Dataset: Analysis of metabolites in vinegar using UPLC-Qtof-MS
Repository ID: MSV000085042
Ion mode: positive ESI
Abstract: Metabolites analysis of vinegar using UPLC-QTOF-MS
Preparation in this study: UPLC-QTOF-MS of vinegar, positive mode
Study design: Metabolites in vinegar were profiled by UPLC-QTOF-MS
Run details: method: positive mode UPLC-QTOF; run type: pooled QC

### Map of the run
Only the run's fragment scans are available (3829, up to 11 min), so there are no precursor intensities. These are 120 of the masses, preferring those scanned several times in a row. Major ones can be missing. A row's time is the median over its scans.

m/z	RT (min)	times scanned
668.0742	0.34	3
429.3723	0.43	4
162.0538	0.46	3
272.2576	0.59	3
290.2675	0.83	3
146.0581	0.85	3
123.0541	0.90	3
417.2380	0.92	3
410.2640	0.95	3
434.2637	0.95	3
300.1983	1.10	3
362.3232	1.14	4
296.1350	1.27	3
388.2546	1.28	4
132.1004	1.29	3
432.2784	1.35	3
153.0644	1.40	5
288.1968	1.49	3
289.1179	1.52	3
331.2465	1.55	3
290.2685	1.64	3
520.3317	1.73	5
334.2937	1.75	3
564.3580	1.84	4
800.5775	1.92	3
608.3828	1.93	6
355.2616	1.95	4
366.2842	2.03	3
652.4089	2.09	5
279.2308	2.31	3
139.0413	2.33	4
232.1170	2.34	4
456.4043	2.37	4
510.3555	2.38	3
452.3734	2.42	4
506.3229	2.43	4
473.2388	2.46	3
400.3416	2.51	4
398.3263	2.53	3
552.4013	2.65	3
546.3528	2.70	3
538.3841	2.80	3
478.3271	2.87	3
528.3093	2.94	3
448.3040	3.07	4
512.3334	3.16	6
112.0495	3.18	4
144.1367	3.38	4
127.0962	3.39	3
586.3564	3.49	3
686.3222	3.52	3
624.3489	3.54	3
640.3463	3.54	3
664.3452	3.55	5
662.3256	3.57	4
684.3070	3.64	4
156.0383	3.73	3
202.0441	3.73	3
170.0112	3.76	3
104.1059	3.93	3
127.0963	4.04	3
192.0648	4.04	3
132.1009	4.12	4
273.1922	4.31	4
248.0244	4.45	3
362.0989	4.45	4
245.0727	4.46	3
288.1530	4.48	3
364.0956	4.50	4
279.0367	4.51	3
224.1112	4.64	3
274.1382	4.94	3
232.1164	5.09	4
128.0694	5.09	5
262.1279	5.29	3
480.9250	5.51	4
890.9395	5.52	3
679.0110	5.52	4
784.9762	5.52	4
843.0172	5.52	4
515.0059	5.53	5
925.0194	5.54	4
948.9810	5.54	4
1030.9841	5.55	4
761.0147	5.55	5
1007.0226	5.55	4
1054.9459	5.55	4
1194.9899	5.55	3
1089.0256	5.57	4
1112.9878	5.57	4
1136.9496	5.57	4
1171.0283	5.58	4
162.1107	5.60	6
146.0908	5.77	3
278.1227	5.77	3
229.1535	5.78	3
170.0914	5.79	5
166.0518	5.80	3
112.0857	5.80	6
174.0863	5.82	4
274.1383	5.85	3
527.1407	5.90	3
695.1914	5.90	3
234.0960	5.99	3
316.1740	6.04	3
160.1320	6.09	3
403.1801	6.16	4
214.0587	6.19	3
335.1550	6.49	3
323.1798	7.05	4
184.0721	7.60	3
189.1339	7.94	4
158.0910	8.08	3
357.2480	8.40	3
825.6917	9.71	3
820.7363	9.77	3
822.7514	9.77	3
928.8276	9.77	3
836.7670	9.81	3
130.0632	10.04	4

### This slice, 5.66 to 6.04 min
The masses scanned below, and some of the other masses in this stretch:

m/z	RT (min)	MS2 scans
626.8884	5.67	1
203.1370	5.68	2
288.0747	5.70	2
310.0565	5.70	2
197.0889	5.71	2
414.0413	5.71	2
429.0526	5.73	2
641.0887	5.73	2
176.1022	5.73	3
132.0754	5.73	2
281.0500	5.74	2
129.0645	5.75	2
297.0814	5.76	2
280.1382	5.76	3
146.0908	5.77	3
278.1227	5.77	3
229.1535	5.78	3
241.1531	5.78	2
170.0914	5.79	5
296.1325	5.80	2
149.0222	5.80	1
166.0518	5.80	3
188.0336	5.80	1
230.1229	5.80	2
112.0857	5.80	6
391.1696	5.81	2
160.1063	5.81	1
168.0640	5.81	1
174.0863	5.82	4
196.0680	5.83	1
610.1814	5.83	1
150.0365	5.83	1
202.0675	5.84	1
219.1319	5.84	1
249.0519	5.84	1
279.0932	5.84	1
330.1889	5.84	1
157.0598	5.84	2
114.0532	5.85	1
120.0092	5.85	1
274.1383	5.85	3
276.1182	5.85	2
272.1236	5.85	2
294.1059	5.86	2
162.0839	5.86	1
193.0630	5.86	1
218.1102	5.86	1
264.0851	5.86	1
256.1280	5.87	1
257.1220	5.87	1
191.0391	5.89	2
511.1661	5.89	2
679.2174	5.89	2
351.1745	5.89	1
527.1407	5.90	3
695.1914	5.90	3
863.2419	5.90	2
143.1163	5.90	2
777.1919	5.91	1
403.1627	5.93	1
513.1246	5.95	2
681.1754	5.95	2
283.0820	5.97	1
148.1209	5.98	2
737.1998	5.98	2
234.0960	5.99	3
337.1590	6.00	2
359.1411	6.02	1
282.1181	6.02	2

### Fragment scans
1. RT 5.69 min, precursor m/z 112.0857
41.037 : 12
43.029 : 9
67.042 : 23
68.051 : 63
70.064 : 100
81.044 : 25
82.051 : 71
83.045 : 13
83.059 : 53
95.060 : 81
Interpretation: Ion C5H10N3+, likely [M+H]+ of C5H9N3; structure open. Confidence 0.99.
Candidates for C5H9N3 [M+H]+, with the chance of each: Histamine, NCCc1c[nH]cn1 (40%); 2,5-dihydropyrrole-1-carboximidamide, N=C(N)N1CC=CC1 (10%); 5-imino-3,4-dihydro-2H-pyridin-6-amine, N=C1CCCN=C1N (3%); not listed (47%)
Peaks: m/z 41.037 C3H5+; m/z 68.051 C4H6N+; m/z 70.064 C4H8N+; m/z 81.044 C4H5N2+; m/z 83.059 C4H7N2+; m/z 95.060 C5H7N2+

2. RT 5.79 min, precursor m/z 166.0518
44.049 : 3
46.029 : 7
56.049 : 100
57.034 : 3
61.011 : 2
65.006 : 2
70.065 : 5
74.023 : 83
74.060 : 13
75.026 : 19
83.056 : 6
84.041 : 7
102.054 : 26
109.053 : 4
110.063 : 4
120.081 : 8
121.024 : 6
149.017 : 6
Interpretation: Methionine sulfoxide, C5H11NO3S, [M+H]+, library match (level 2). SMILES C[S+]([O-])CCC(N)C(=O)O. Class: Organic acids and derivatives / Carboxylic acids and derivatives.
Peaks: m/z 46.029 CH4NO+; m/z 56.049 C3H6N+; m/z 74.023 C2H4NO2+; m/z 102.054 C4H8NO2+ from *CCC(N)C(=O)O

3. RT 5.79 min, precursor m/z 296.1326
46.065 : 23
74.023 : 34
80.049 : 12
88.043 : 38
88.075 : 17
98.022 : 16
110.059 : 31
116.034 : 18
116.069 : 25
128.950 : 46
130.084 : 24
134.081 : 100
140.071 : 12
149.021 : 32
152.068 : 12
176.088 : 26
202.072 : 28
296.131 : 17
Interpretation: The ion is C11H22NO8+. Another ion of the same compound would help confirm this. Confidence 0.94.
Peaks: m/z 46.065 C2H8N+; m/z 74.023 C2H4NO2+; m/z 80.049 C5H6N+; m/z 88.075 C4H10NO+; m/z 98.022 C4H4NO2+; m/z 110.059 C6H8NO+; m/z 116.034 C4H6NO3+; m/z 116.069 C5H10NO2+; m/z 130.084 C6H12NO2+; m/z 134.081 C5H12NO3+; m/z 140.071 C7H10NO2+; m/z 149.021 C8H5O3+; m/z 152.068 C8H10NO2+; m/z 202.072 C8H12NO5+; m/z 296.131 C11H22NO8+ (precursor)

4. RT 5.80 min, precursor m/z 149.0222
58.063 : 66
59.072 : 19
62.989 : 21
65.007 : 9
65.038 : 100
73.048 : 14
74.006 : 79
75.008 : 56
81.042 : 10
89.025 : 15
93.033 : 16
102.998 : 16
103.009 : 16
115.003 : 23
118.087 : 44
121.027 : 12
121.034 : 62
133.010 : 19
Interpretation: The ion is C8H5O3+. Some main peaks are unassigned, so the spectrum may be mixed.

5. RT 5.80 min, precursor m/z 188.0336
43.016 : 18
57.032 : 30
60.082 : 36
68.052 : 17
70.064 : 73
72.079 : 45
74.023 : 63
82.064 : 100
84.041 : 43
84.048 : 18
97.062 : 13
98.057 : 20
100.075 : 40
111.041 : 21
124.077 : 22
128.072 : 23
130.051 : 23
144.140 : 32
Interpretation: Elutes with scan 2, and the two masses fit one molecule, C5H11NO3S, as [M+H]+ there and [M+Na]+ here. Tentatively Methionine sulfoxide, C[S+]([O-])CCC(N)C(=O)O or a related isomer (C5H11NO3S, [M+Na]+). Confidence 0.53. Class: Carboxylic acids and derivatives. Another ion of the same compound would help confirm this.
Peaks: m/z 43.016 C2H3O+; m/z 57.032 C3H5O+; m/z 60.082 C3H10N+; m/z 70.064 C4H8N+; m/z 72.079 C4H10N+; m/z 74.023 C2H4NO2+; m/z 84.041 C2H7NNaO+; m/z 97.062 C4H10NaO+; m/z 98.057 C3H9NNaO+; m/z 100.075 C5H10NO+; m/z 111.041 C4H8NaO2+; m/z 130.051 C5H8NO3+

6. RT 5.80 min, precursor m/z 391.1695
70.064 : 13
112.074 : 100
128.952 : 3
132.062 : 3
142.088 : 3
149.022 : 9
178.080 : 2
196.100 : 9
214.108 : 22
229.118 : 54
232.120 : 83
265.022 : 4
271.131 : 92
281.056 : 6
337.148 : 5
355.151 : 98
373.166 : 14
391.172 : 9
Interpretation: Losses from the precursor: 2 H2O to 355.151, C6H10O5 to 229.118. By mass alone: 70.064 C4H8N+. No confident formula. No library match.

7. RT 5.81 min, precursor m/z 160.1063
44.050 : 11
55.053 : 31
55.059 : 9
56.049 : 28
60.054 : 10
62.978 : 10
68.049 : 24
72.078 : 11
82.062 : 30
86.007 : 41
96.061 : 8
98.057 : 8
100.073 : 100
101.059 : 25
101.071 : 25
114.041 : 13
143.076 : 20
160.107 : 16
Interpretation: By mass alone: 101.071 C4H9N2O+, 56.049 C3H6N+, 55.053 C4H7+, 44.050 C2H6N+. No confident formula. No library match.

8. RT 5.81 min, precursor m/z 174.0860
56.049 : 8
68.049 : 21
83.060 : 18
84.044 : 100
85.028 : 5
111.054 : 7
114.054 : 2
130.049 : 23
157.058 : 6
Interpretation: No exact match. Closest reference: Glycyl-L-glutamine, NCC(=O)NC(CCC(N)=O)C(=O)O ([M+H]+ 204.0979), shifted by -30.0106 (-CH2O). Formula C6H11N3O3, [M+H]+. The link is tentative.
Peaks: m/z 56.049 C3H6N+; m/z 68.049 C4H6N+; m/z 83.060 C4H7N2+; m/z 84.044 C4H6NO+; m/z 85.028 C4H5O2+; m/z 111.054 C5H7N2O+; m/z 114.054 C5H8NO2+; m/z 130.049 C5H8NO3+

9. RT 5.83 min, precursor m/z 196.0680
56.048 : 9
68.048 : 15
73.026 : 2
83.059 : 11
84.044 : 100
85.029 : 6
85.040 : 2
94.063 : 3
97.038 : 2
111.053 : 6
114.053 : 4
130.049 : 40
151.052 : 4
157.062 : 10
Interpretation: Appears at about the same time as scan 8, and the two masses fit one molecule, C6H11N3O3, as [M+H]+ there and [M+Na]+ here. The ion is then C6H11N3NaO3+.
Peaks: m/z 56.048 C3H6N+; m/z 84.044 C4H6NO+; m/z 85.029 C4H5O2+; m/z 130.049 C5H8NO3+

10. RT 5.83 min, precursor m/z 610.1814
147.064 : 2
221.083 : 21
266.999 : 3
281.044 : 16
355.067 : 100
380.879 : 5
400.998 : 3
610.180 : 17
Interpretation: Reads as siloxane background ion. Confidence 0.95.

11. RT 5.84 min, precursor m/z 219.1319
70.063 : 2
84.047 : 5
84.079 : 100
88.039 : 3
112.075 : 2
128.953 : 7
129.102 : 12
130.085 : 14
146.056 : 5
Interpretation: Ion C9H19N2O4+, likely [M+H]+ of C9H18N2O4; structure open. Confidence 0.78.
Peaks: m/z 84.079 C5H10N+; m/z 129.102 C6H13N2O+; m/z 130.085 C6H12NO2+

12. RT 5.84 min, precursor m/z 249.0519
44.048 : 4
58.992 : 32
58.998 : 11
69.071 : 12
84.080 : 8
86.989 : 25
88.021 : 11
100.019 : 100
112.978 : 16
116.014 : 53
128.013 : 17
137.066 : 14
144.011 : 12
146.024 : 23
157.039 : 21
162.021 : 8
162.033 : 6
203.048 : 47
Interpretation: Ion C8H13N2O5S+, likely [M+H]+ of C8H12N2O5S; structure open. Confidence 0.95. Class: Carboxylic acids and derivatives.
Candidates for C8H12N2O5S [M+H]+, with the chance of each: CC1(C(=O)O)NC(C(=O)NCC(=O)O)CS1 (in silico) (17%); O=C(O)CNC(=O)C1CSCC(C(=O)O)N1 (in silico) (3%); not listed (80%)
Peaks: m/z 69.071 C5H9+; m/z 84.080 C5H10N+; m/z 86.989 C3H3OS+; m/z 88.021 C3H6NS+; m/z 112.978 C3HN2OS+; m/z 144.011 C5H6NO2S+; m/z 162.021 C5H8NO3S+; m/z 203.048 C7H11N2O3S+

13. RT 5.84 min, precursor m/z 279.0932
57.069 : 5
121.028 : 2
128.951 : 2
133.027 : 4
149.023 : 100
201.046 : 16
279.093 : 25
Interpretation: The ion is C11H16N2NaO5+. Another ion of the same compound would help confirm this. Confidence 0.98.
Peaks: m/z 57.069 C4H9+; m/z 149.023 C8H5O3+; m/z 201.046 C5H10N2NaO5+; m/z 279.093 C11H16N2NaO5+ (precursor)

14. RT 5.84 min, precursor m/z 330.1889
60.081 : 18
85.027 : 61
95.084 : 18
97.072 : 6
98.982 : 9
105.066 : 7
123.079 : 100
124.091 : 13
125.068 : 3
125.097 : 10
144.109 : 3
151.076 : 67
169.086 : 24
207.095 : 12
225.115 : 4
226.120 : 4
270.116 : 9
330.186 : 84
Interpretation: [M+H]+ of CAR 9:2;O2, C16H27NO6 (rule-based lipid annotation).
Peaks: m/z 60.081 C3H10N+; m/z 85.027 C4H5O2+; m/z 95.084 C7H11+; m/z 123.079 C8H11O+; m/z 125.097 C8H13O+; m/z 151.076 C9H11O2+; m/z 169.086 C9H13O3+; m/z 226.120 C15H16NO+; m/z 330.186 C16H28NO6+ (precursor)

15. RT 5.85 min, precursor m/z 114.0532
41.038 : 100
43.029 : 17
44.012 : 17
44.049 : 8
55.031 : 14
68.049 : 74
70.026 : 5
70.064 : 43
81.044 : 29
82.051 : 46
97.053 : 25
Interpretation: Losses from the precursor: CO2 to 70.064, CH2O2 to 68.049. By mass alone: 70.064 C4H8N+, 44.049 C2H6N+, 41.038 C3H5+. Possible markers: 70.064 (proline immonium). No confident formula. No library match.

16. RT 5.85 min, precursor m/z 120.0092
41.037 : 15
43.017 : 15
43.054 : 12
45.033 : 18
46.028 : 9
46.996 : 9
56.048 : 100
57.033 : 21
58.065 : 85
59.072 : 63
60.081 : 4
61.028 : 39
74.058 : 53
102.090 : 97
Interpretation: By mass alone: 61.028 C2H5O2+, 57.033 C3H5O+, 56.048 C3H6N+, 45.033 C2H5O+, 43.017 C2H3O+, 41.037 C3H5+. No confident formula. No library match.

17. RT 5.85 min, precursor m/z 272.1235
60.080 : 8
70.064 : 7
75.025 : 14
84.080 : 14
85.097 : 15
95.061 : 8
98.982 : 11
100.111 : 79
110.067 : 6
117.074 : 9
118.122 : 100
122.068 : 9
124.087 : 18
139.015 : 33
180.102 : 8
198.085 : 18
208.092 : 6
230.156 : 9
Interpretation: By mass alone: 118.122 C6H16NO+, 100.111 C6H14N+, 95.061 C5H7N2+, 84.080 C5H10N+, 70.064 C4H8N+, 60.080 C3H10N+. Tentative formulas, best first: C11H18N3O5+ 0.14. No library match.

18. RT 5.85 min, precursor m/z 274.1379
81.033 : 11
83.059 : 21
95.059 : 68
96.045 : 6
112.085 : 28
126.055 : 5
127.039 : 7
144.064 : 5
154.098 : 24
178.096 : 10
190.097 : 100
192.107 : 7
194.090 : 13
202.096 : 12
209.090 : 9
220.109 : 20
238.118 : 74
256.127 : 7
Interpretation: Ion C11H20N3O5+, likely [M+H]+ of C11H19N3O5; structure open. Confidence 0.98.
Candidates for C11H19N3O5 [M+H]+, with the chance of each: O=CC(NCCc1c[nH]cn1)C(O)C(O)C(O)CO (in silico) (8%); O=C(CNCCc1cnc[nH]1)C(O)C(O)C(O)CO (in silico) (5%); not listed (87%)
Peaks: m/z 81.033 C5H5O+; m/z 83.059 C4H7N2+; m/z 95.059 C5H7N2+; m/z 96.045 C5H6NO+; m/z 112.085 C5H10N3+; m/z 126.055 C6H8NO2+; m/z 127.039 C6H7O3+; m/z 144.064 C6H10NO3+; m/z 154.098 C7H12N3O+; m/z 178.096 C9H12N3O+; m/z 190.097 C10H12N3O+; m/z 202.096 C11H12N3O+; m/z 209.090 C10H13N2O3+; m/z 220.109 C11H14N3O2+; m/z 238.118 C11H16N3O3+; m/z 256.127 C11H18N3O4+

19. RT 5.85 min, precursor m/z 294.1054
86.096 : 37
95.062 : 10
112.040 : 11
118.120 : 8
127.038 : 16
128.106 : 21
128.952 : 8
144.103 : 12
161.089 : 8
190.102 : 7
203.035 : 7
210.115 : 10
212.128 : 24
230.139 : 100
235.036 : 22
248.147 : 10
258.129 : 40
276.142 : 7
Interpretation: Losses from the precursor: HCl to 258.129. By mass alone: 161.089 C6H13N2O3+, 112.040 C5H6NO2+, 95.062 C5H7N2+, 86.096 C5H12N+. Possible markers: 86.096 (leucine or isoleucine immonium). No confident formula. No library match.

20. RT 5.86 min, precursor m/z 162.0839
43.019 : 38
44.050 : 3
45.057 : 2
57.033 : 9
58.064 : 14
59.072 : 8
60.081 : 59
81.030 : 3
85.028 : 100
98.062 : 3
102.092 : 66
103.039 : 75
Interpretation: No confident formula. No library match.

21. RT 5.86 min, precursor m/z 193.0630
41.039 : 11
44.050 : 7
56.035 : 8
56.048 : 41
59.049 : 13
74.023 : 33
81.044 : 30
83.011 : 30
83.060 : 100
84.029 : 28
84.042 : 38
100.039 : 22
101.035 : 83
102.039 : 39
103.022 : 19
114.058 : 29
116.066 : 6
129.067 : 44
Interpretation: By mass alone: 74.023 C2H4NO2+, 59.049 C3H7O+, 56.048 C3H6N+, 44.050 C2H6N+, 41.039 C3H5+. Tentative formulas, best first: C6H13N2O3S+ 0.47. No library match.

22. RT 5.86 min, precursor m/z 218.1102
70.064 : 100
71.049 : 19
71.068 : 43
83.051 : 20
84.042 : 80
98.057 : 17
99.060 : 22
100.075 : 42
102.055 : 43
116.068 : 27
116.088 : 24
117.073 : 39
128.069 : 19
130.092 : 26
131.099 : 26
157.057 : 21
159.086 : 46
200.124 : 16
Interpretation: By mass alone: 116.068 C5H10NO2+, 70.064 C4H8N+. Possible markers: 70.064 (proline immonium). No confident formula. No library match.

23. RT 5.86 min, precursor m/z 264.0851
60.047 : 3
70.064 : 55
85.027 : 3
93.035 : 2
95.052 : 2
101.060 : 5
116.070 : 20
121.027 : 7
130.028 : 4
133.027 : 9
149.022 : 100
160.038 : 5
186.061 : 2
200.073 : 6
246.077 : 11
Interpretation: Ion C13H14NO5+, likely [M+H]+ of C13H13NO5; structure open. Confidence 0.97.
Candidates for C13H13NO5 [M+H]+, with the chance of each: O=C(O)c1ccccc1C(=O)N1CCCC1C(=O)O (in silico) (22%); not listed (78%)
Peaks: m/z 70.064 C4H8N+; m/z 101.060 C5H9O2+; m/z 116.070 C5H10NO2+; m/z 121.027 C7H5O2+; m/z 133.027 C8H5O2+; m/z 149.022 C8H5O3+; m/z 160.038 C9H6NO2+; m/z 246.077 C13H12NO4+

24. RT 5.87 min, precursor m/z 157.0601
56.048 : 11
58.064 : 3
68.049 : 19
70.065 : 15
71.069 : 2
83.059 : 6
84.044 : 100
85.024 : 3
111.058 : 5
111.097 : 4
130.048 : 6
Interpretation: Comes out with scan 8, and the two masses fit one molecule, C6H11N3O3, as [M+H]+ there and [M+H-NH3]+ here. That would make the ion C6H9N2O3+.
Peaks: m/z 56.048 C3H6N+; m/z 68.049 C4H6N+; m/z 84.044 C4H6NO+; m/z 130.048 C5H8NO3+

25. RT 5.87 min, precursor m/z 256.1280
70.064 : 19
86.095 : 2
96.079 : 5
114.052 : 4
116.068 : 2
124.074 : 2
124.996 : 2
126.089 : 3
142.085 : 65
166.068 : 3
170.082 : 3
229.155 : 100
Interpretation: The ion is C11H18N3O4+. Another ion of the same compound would help confirm this. Some main peaks are unassigned, so the spectrum may be mixed.

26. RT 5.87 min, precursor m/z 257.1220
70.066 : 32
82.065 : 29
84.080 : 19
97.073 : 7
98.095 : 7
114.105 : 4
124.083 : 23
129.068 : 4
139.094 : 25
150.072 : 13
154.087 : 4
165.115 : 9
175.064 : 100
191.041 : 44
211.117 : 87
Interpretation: Ion formula probably C10H17N4O4+. Another ion of the same compound would help confirm this.

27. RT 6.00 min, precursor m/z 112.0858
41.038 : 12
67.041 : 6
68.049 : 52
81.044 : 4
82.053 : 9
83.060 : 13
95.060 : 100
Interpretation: [M+H]+ of Histamine (C5H9N3); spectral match. NCCc1cnc[nH]1. Compound class: Organic nitrogen compounds > Organonitrogen compounds.
Peaks: m/z 41.038 C3H5+; m/z 68.049 C4H6N+; m/z 81.044 C4H5N2+; m/z 83.060 C4H7N2+; m/z 95.060 C5H7N2+

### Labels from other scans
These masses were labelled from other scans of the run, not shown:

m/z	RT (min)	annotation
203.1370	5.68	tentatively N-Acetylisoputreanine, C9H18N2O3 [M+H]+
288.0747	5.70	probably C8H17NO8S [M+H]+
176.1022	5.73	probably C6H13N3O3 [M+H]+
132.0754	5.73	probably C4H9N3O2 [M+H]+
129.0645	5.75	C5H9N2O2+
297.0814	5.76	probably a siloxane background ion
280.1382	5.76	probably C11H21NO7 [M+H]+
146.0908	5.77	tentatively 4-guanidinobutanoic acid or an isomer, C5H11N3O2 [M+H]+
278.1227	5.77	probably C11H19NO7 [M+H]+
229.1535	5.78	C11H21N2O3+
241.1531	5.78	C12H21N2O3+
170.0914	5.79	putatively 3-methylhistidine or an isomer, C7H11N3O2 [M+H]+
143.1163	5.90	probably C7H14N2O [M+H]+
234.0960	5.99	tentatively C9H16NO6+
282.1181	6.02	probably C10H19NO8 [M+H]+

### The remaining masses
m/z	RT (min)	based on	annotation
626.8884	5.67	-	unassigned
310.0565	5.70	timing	probably [M+Na]+ of the molecule that gives 288.0747 (C8H17NO8S)
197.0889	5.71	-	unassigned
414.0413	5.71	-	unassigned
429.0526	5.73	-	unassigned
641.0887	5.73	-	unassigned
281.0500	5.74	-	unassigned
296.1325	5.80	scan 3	probably C11H22NO8+
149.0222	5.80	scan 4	probably C8H5O3+ (the spectrum may be mixed)
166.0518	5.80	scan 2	putatively Methionine sulfoxide, C5H11NO3S [M+H]+
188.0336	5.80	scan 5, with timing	probably [M+Na]+ of the molecule that gives 166.0518 (putatively Methionine sulfoxide)
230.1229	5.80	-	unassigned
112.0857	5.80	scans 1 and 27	putatively Histamine, C5H9N3 [M+H]+
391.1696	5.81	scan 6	unassigned
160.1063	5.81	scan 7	unassigned
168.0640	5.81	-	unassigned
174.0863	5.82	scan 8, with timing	probably [M+NH4]+ of the molecule that gives 157.0598 (C6H8N2O3)
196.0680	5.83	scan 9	probably C6H11N3O3 [M+Na]+
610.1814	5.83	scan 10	probably a siloxane background ion
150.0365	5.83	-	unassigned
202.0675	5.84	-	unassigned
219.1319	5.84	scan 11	probably C9H18N2O4 [M+H]+
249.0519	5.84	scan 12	probably C8H12N2O5S [M+H]+
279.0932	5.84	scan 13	probably C11H16N2NaO5+
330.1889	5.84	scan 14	CAR 9:2;O2, C16H27NO6 [M+H]+
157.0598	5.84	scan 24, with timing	probably [M+H-NH3]+ of the molecule that gives 196.0680 (C6H11N3O3)
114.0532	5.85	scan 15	unassigned
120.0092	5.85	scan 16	unassigned
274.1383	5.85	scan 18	probably C11H19N3O5 [M+H]+
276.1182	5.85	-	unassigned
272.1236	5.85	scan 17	unassigned
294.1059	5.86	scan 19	unassigned
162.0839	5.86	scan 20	unassigned
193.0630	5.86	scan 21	unassigned
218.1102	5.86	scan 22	unassigned
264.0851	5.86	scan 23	probably C13H13NO5 [M+H]+
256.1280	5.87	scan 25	probably C11H18N3O4+ (the spectrum may be mixed)
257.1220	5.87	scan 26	tentatively C10H17N4O4+
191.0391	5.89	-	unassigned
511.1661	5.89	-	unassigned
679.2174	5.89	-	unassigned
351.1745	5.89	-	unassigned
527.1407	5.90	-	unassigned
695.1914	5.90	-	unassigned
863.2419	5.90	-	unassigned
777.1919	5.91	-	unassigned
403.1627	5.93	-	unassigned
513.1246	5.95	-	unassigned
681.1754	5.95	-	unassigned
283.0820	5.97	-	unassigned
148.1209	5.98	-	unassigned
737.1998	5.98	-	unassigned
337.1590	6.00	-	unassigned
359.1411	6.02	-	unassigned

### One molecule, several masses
- At 5.70 min, 2 masses probably come from one molecule, C8H17NO8S: 288.0747 [M+H]+ and 310.0565 [M+Na]+.
- At 5.80 min, 2 masses probably come from one molecule, putatively Methionine sulfoxide (C5H11NO3S): 166.0518 [M+H]+ and 188.0336 [M+Na]+.
- At 5.83 min, 2 masses probably come from one molecule, C6H11N3O3: 196.0680 [M+Na]+ and 157.0598 [M+H-NH3]+.
- At 5.84 min, 2 masses probably come from one molecule, C6H8N2O3: 157.0598 [M+H]+ and 174.0863 [M+NH4]+.